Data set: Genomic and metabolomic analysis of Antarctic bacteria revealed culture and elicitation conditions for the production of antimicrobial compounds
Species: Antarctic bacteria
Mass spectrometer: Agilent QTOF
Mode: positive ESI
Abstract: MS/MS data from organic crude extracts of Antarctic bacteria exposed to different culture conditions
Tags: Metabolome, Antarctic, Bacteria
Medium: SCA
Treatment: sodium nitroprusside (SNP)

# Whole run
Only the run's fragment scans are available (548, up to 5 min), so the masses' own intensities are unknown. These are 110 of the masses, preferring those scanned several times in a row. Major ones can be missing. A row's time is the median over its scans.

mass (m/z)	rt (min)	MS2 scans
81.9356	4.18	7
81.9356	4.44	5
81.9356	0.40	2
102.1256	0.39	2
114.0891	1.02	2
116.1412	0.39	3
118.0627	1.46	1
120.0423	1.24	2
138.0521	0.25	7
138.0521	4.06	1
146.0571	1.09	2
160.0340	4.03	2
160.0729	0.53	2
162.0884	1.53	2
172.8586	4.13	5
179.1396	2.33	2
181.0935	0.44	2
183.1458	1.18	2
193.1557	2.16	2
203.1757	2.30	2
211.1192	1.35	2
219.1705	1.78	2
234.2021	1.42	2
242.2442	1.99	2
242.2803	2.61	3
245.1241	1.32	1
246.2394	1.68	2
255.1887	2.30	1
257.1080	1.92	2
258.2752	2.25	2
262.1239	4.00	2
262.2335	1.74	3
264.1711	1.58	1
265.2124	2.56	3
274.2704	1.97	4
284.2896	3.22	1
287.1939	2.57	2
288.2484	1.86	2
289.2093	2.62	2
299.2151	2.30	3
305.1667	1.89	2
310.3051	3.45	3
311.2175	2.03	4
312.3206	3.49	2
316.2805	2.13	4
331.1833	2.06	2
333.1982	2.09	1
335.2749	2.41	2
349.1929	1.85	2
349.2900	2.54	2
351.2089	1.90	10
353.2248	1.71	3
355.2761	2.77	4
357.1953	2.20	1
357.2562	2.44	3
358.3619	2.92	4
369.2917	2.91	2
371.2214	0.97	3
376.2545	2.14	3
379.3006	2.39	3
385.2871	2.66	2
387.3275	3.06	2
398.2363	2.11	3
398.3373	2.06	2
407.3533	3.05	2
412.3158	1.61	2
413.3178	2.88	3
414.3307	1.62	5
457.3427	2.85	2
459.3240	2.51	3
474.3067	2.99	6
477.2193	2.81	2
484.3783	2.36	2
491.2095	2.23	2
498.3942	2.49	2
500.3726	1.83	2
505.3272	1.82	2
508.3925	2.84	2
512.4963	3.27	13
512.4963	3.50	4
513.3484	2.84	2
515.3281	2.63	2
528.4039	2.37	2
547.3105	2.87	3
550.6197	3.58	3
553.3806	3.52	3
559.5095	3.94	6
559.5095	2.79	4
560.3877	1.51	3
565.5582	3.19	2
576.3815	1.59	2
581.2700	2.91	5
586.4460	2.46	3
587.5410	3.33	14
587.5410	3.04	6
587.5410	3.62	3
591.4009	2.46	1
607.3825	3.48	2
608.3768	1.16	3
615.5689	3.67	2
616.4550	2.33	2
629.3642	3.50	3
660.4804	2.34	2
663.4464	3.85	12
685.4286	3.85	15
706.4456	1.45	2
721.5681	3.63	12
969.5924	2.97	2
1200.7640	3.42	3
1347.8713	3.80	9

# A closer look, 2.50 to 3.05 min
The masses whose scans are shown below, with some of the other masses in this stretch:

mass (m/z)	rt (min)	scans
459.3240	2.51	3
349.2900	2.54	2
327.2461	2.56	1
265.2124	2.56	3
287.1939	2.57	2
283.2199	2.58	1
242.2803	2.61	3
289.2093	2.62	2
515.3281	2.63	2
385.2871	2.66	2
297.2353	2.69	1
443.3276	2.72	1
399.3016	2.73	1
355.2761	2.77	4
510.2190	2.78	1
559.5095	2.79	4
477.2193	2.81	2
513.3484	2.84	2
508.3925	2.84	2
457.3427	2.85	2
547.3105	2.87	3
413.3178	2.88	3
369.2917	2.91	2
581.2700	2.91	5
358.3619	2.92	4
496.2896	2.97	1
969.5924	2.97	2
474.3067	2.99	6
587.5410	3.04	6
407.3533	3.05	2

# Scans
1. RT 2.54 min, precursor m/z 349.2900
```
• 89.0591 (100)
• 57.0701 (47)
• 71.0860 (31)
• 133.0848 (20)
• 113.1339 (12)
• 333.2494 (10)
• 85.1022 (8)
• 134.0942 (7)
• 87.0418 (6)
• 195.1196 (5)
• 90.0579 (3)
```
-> Likely 2-[2-[2-(2-undecoxyethoxy)ethoxy]ethoxy]ethanol, CCCCCCCCCCCOCCOCCOCCOCCO or a close isomer (C19H40O5, [M+H]+). Estimated probability 0.70.
Peak assignments:
85.1022 = C6H13+
71.0860 = C5H11+
57.0701 = C4H9+

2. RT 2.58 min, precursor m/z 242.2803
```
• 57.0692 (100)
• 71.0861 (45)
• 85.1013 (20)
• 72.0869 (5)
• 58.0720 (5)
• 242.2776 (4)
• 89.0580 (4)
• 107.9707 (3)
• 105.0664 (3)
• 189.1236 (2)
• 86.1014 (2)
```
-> The ion is C16H36N+. Estimated probability 1.00. Class: Organonitrogen compounds.
Peak assignments:
85.1013 = C6H13+
71.0861 = C5H11+
57.0692 = C4H9+

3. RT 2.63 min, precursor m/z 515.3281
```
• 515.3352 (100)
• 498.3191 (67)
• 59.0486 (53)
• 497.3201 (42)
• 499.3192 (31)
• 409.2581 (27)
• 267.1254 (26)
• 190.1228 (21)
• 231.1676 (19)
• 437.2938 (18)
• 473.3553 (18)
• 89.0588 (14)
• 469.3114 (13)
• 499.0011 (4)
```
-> Mass differences fit H2O to 497.3201. Fragments with one fitting formula: 89.0588 C4H9O2+, 59.0486 C3H7O+. No confident formula. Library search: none.

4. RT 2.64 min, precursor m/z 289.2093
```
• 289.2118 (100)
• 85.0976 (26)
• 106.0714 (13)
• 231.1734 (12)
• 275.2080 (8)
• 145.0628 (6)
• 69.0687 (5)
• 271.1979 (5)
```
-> Mass differences fit H2O to 271.1979. Fragments with one fitting formula: 69.0687 C5H9+. No confident formula. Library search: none.

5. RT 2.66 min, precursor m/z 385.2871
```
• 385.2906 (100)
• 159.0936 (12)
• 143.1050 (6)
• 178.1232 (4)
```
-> Tentative composition C20H42NaO5+. Another ion of the same compound would help confirm this.

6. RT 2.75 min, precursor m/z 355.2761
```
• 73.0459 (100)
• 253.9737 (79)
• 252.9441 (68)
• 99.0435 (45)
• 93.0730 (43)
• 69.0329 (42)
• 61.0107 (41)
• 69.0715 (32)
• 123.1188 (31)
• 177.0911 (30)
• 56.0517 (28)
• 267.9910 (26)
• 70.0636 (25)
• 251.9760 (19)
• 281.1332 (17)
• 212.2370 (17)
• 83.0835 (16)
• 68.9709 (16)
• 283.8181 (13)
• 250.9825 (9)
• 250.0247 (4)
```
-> Reads as siloxane background ion. This scan alone may not settle the call. Estimated probability 0.93.

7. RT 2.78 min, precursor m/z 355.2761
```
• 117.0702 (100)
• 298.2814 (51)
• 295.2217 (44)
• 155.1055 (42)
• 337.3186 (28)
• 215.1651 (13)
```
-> Reads as siloxane background ion. This scan alone may not settle the call. Estimated probability 0.93.

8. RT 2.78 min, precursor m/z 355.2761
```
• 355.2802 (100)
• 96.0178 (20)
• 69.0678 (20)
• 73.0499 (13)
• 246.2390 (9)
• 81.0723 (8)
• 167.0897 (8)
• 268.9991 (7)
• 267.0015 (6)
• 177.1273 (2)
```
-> Reads as siloxane background ion. This scan alone may not settle the call. Estimated probability 0.93.

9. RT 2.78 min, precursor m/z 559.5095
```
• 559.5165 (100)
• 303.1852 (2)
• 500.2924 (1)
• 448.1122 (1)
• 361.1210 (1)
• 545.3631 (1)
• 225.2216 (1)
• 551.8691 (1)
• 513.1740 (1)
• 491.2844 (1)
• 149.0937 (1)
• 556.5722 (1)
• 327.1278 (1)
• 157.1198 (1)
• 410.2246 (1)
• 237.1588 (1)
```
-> Tentative composition C34H68N2NaO2+. Another ion of the same compound would help confirm this.

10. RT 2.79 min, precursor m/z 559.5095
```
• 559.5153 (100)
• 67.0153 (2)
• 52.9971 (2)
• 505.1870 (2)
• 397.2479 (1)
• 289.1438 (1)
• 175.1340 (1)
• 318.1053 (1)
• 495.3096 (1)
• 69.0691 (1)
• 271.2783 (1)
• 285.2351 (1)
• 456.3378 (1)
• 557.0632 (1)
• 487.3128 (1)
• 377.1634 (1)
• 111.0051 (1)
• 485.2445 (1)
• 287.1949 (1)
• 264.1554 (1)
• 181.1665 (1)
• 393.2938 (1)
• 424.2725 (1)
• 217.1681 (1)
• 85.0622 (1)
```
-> Tentative composition C34H68N2NaO2+. Another ion of the same compound would help confirm this.

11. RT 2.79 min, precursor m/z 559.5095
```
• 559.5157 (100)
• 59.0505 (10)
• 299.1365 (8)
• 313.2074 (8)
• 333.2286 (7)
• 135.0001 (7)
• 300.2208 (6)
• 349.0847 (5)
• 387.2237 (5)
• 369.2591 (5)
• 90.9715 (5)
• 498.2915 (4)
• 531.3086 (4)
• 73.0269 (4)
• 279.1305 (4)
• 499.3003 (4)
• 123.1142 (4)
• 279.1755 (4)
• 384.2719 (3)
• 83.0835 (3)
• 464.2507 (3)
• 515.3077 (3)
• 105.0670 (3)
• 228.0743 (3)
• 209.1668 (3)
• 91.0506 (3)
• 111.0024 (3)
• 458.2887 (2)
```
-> Tentative composition C34H68N2NaO2+. Another ion of the same compound would help confirm this.

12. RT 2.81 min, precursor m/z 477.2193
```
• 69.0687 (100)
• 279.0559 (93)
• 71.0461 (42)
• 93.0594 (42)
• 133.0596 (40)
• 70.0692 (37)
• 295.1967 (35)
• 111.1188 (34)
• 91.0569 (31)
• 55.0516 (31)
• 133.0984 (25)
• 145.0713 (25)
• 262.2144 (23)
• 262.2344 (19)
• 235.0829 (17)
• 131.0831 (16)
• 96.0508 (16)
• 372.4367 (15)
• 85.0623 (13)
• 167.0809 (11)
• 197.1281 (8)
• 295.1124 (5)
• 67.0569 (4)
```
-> The ion is C27H34NaO6+. This scan alone may not settle the call. Some main peaks are unassigned, so the spectrum may be mixed.

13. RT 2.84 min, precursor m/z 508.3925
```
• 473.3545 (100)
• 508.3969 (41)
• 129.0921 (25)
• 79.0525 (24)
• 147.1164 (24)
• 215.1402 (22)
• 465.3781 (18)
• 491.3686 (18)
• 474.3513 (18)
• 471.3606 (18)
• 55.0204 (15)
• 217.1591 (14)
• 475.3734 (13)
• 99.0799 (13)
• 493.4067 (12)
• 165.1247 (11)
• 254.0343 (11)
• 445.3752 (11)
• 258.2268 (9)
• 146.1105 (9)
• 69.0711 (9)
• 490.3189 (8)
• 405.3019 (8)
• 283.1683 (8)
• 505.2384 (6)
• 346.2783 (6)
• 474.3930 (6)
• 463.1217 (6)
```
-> Mass differences fit NH3 to 491.3686, H2O + NH3 to 473.3545. Fragments with one fitting formula: 129.0921 C7H13O2+, 69.0711 C5H9+. No confident formula. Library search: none.

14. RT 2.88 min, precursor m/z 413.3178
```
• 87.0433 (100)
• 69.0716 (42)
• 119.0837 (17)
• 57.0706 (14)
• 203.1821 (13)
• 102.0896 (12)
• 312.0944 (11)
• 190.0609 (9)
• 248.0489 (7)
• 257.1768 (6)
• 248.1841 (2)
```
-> Fragments with one fitting formula: 87.0433 C4H7O2+, 57.0706 C4H9+. No confident formula. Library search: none.

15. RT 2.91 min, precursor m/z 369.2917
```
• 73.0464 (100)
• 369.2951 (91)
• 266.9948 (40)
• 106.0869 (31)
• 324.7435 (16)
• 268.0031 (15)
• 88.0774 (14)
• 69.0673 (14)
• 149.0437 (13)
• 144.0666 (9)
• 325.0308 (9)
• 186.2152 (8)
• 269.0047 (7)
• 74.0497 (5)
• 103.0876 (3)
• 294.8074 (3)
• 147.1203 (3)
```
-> Reads as siloxane background ion. This scan alone may not settle the call. Estimated probability 0.93.

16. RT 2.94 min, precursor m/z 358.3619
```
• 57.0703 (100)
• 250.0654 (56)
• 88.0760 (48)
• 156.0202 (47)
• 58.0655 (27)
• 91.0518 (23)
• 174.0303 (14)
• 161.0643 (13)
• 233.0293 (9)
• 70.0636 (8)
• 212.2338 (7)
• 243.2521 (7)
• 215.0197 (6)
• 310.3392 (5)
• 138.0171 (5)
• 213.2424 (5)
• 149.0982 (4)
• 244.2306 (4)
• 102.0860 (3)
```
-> Fragments with one fitting formula: 88.0760 C4H10NO+, 70.0636 C4H8N+, 58.0655 C3H8N+, 57.0703 C4H9+. No confident formula. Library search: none.

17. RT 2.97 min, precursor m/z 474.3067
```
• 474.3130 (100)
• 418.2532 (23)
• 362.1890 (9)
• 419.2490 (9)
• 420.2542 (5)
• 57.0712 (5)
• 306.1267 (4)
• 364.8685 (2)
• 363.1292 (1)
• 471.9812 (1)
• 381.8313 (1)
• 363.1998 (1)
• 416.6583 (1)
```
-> Tentative composition C28H45NO3P+. Estimated probability 0.53.
Peak assignments:
474.3130 = precursor
418.2532 = C24H37NO3P+ (C4H8 lost)
362.1890 = C20H29NO3P+
306.1267 = C16H21NO3P+
57.0712 = C4H9+
Possible structures for C28H44NO3P [M+H]+ (probability):
CC(C)(C)c1ccc(OP(N)(=O)Oc2ccc(C(C)(C)C)cc2C(C)(C)C)c(C(C)(C)C)c1 (in silico): 0.13
other: 0.87

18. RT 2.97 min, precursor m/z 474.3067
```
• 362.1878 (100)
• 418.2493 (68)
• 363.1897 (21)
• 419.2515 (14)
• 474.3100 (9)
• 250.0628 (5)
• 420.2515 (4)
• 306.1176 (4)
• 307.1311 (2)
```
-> Tentative composition C28H45NO3P+. Estimated probability 0.53.
Peak assignments:
474.3100 = precursor
418.2493 = C24H37NO3P+ (C4H8 lost)
362.1878 = C20H29NO3P+
Possible structures for C28H44NO3P [M+H]+ (probability):
CC(C)(C)c1ccc(OP(N)(=O)Oc2ccc(C(C)(C)C)cc2C(C)(C)C)c(C(C)(C)C)c1 (in silico): 0.13
other: 0.87

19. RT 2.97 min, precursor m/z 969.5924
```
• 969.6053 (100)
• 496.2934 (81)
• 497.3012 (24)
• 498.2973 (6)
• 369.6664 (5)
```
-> Tentative composition C56H88N2NaO6P2+. Another ion of the same compound would help confirm this. Estimated probability 0.76.

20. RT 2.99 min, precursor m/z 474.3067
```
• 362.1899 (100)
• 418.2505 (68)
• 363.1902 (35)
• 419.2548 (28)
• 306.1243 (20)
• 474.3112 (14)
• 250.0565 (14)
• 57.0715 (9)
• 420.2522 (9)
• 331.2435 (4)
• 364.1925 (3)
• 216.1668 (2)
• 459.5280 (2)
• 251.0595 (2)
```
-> Tentative composition C28H45NO3P+. Estimated probability 0.53.
Peak assignments:
474.3112 = precursor
418.2505 = C24H37NO3P+ (C4H8 lost)
362.1899 = C20H29NO3P+
306.1243 = C16H21NO3P+
Possible structures for C28H44NO3P [M+H]+ (probability):
CC(C)(C)c1ccc(OP(N)(=O)Oc2ccc(C(C)(C)C)cc2C(C)(C)C)c(C(C)(C)C)c1 (in silico): 0.13
other: 0.87

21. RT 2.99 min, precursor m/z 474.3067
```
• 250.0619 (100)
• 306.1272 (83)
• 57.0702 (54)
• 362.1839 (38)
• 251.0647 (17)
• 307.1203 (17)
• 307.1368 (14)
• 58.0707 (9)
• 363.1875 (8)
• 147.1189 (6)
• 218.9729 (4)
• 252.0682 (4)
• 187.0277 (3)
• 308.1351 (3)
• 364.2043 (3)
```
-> C28H45NO3P+; most likely C28H44NO3P as [M+H]+. No structure assigned. Estimated probability 0.75.
Peak assignments:
362.1839 = C20H29NO3P+
306.1272 = C16H21NO3P+
57.0702 = C4H9+
Possible structures for C28H44NO3P [M+H]+ (probability):
CC(C)(C)c1ccc(OP(N)(=O)Oc2ccc(C(C)(C)C)cc2C(C)(C)C)c(C(C)(C)C)c1 (in silico): 0.18
other: 0.82

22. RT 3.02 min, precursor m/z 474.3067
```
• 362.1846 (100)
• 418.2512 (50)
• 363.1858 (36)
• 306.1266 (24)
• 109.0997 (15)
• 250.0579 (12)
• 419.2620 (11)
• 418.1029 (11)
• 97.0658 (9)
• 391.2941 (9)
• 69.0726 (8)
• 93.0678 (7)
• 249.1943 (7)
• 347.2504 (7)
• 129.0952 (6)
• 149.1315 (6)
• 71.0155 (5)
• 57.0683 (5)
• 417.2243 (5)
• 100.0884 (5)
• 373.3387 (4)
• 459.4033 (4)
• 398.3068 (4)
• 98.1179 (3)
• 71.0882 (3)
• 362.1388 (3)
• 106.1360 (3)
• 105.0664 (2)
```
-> C28H45NO3P+; most likely C28H44NO3P as [M+H]+. No structure assigned. This scan alone may not settle the call. Estimated probability 0.70.
Peak assignments:
418.2512 = C24H37NO3P+ (C4H8 lost)
362.1846 = C20H29NO3P+
306.1266 = C16H21NO3P+
149.1315 = C11H17+
109.0997 = C8H13+
57.0683 = C4H9+
Possible structures for C28H44NO3P [M+H]+ (probability):
CC(C)(C)c1ccc(OP(N)(=O)Oc2ccc(C(C)(C)C)cc2C(C)(C)C)c(C(C)(C)C)c1 (in silico): 0.13
other: 0.87

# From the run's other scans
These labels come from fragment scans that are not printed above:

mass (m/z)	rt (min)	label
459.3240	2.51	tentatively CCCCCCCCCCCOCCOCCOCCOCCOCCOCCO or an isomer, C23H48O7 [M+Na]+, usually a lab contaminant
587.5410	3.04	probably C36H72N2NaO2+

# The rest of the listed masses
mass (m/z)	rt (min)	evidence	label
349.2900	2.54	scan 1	likely 2-[2-[2-(2-undecoxyethoxy)ethoxy]ethoxy]ethanol or an isomer, C19H40O5 [M+H]+, usually a lab contaminant
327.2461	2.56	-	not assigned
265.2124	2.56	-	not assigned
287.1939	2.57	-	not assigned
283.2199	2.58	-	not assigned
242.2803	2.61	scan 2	C16H36N+
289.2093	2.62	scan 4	not assigned
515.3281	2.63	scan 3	not assigned
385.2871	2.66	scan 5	tentatively C20H42NaO5+
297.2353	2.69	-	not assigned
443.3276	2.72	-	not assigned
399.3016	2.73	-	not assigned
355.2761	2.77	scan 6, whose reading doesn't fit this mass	not assigned
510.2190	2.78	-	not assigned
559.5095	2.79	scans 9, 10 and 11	tentatively C34H68N2NaO2+
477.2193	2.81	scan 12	probably C27H34NaO6+ (the spectrum may be mixed)
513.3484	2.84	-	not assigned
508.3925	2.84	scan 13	not assigned
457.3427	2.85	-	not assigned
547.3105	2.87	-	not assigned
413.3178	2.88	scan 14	not assigned
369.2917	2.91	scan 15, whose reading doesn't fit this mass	not assigned
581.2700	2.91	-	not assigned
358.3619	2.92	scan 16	not assigned
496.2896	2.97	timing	probably [M+Na]+ of the molecule that gives 474.3067 (C28H44NO3P)
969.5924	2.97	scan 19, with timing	probably [2M+Na]+ of the molecule that gives 474.3067 (C28H44NO3P)
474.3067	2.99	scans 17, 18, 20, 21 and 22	probably C28H44NO3P [M+H]+
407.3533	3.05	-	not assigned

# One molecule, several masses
- At 2.99 min, 3 masses probably come from one molecule, C28H44NO3P: 474.3067 [M+H]+, 496.2896 [M+Na]+ and 969.5924 [2M+Na]+.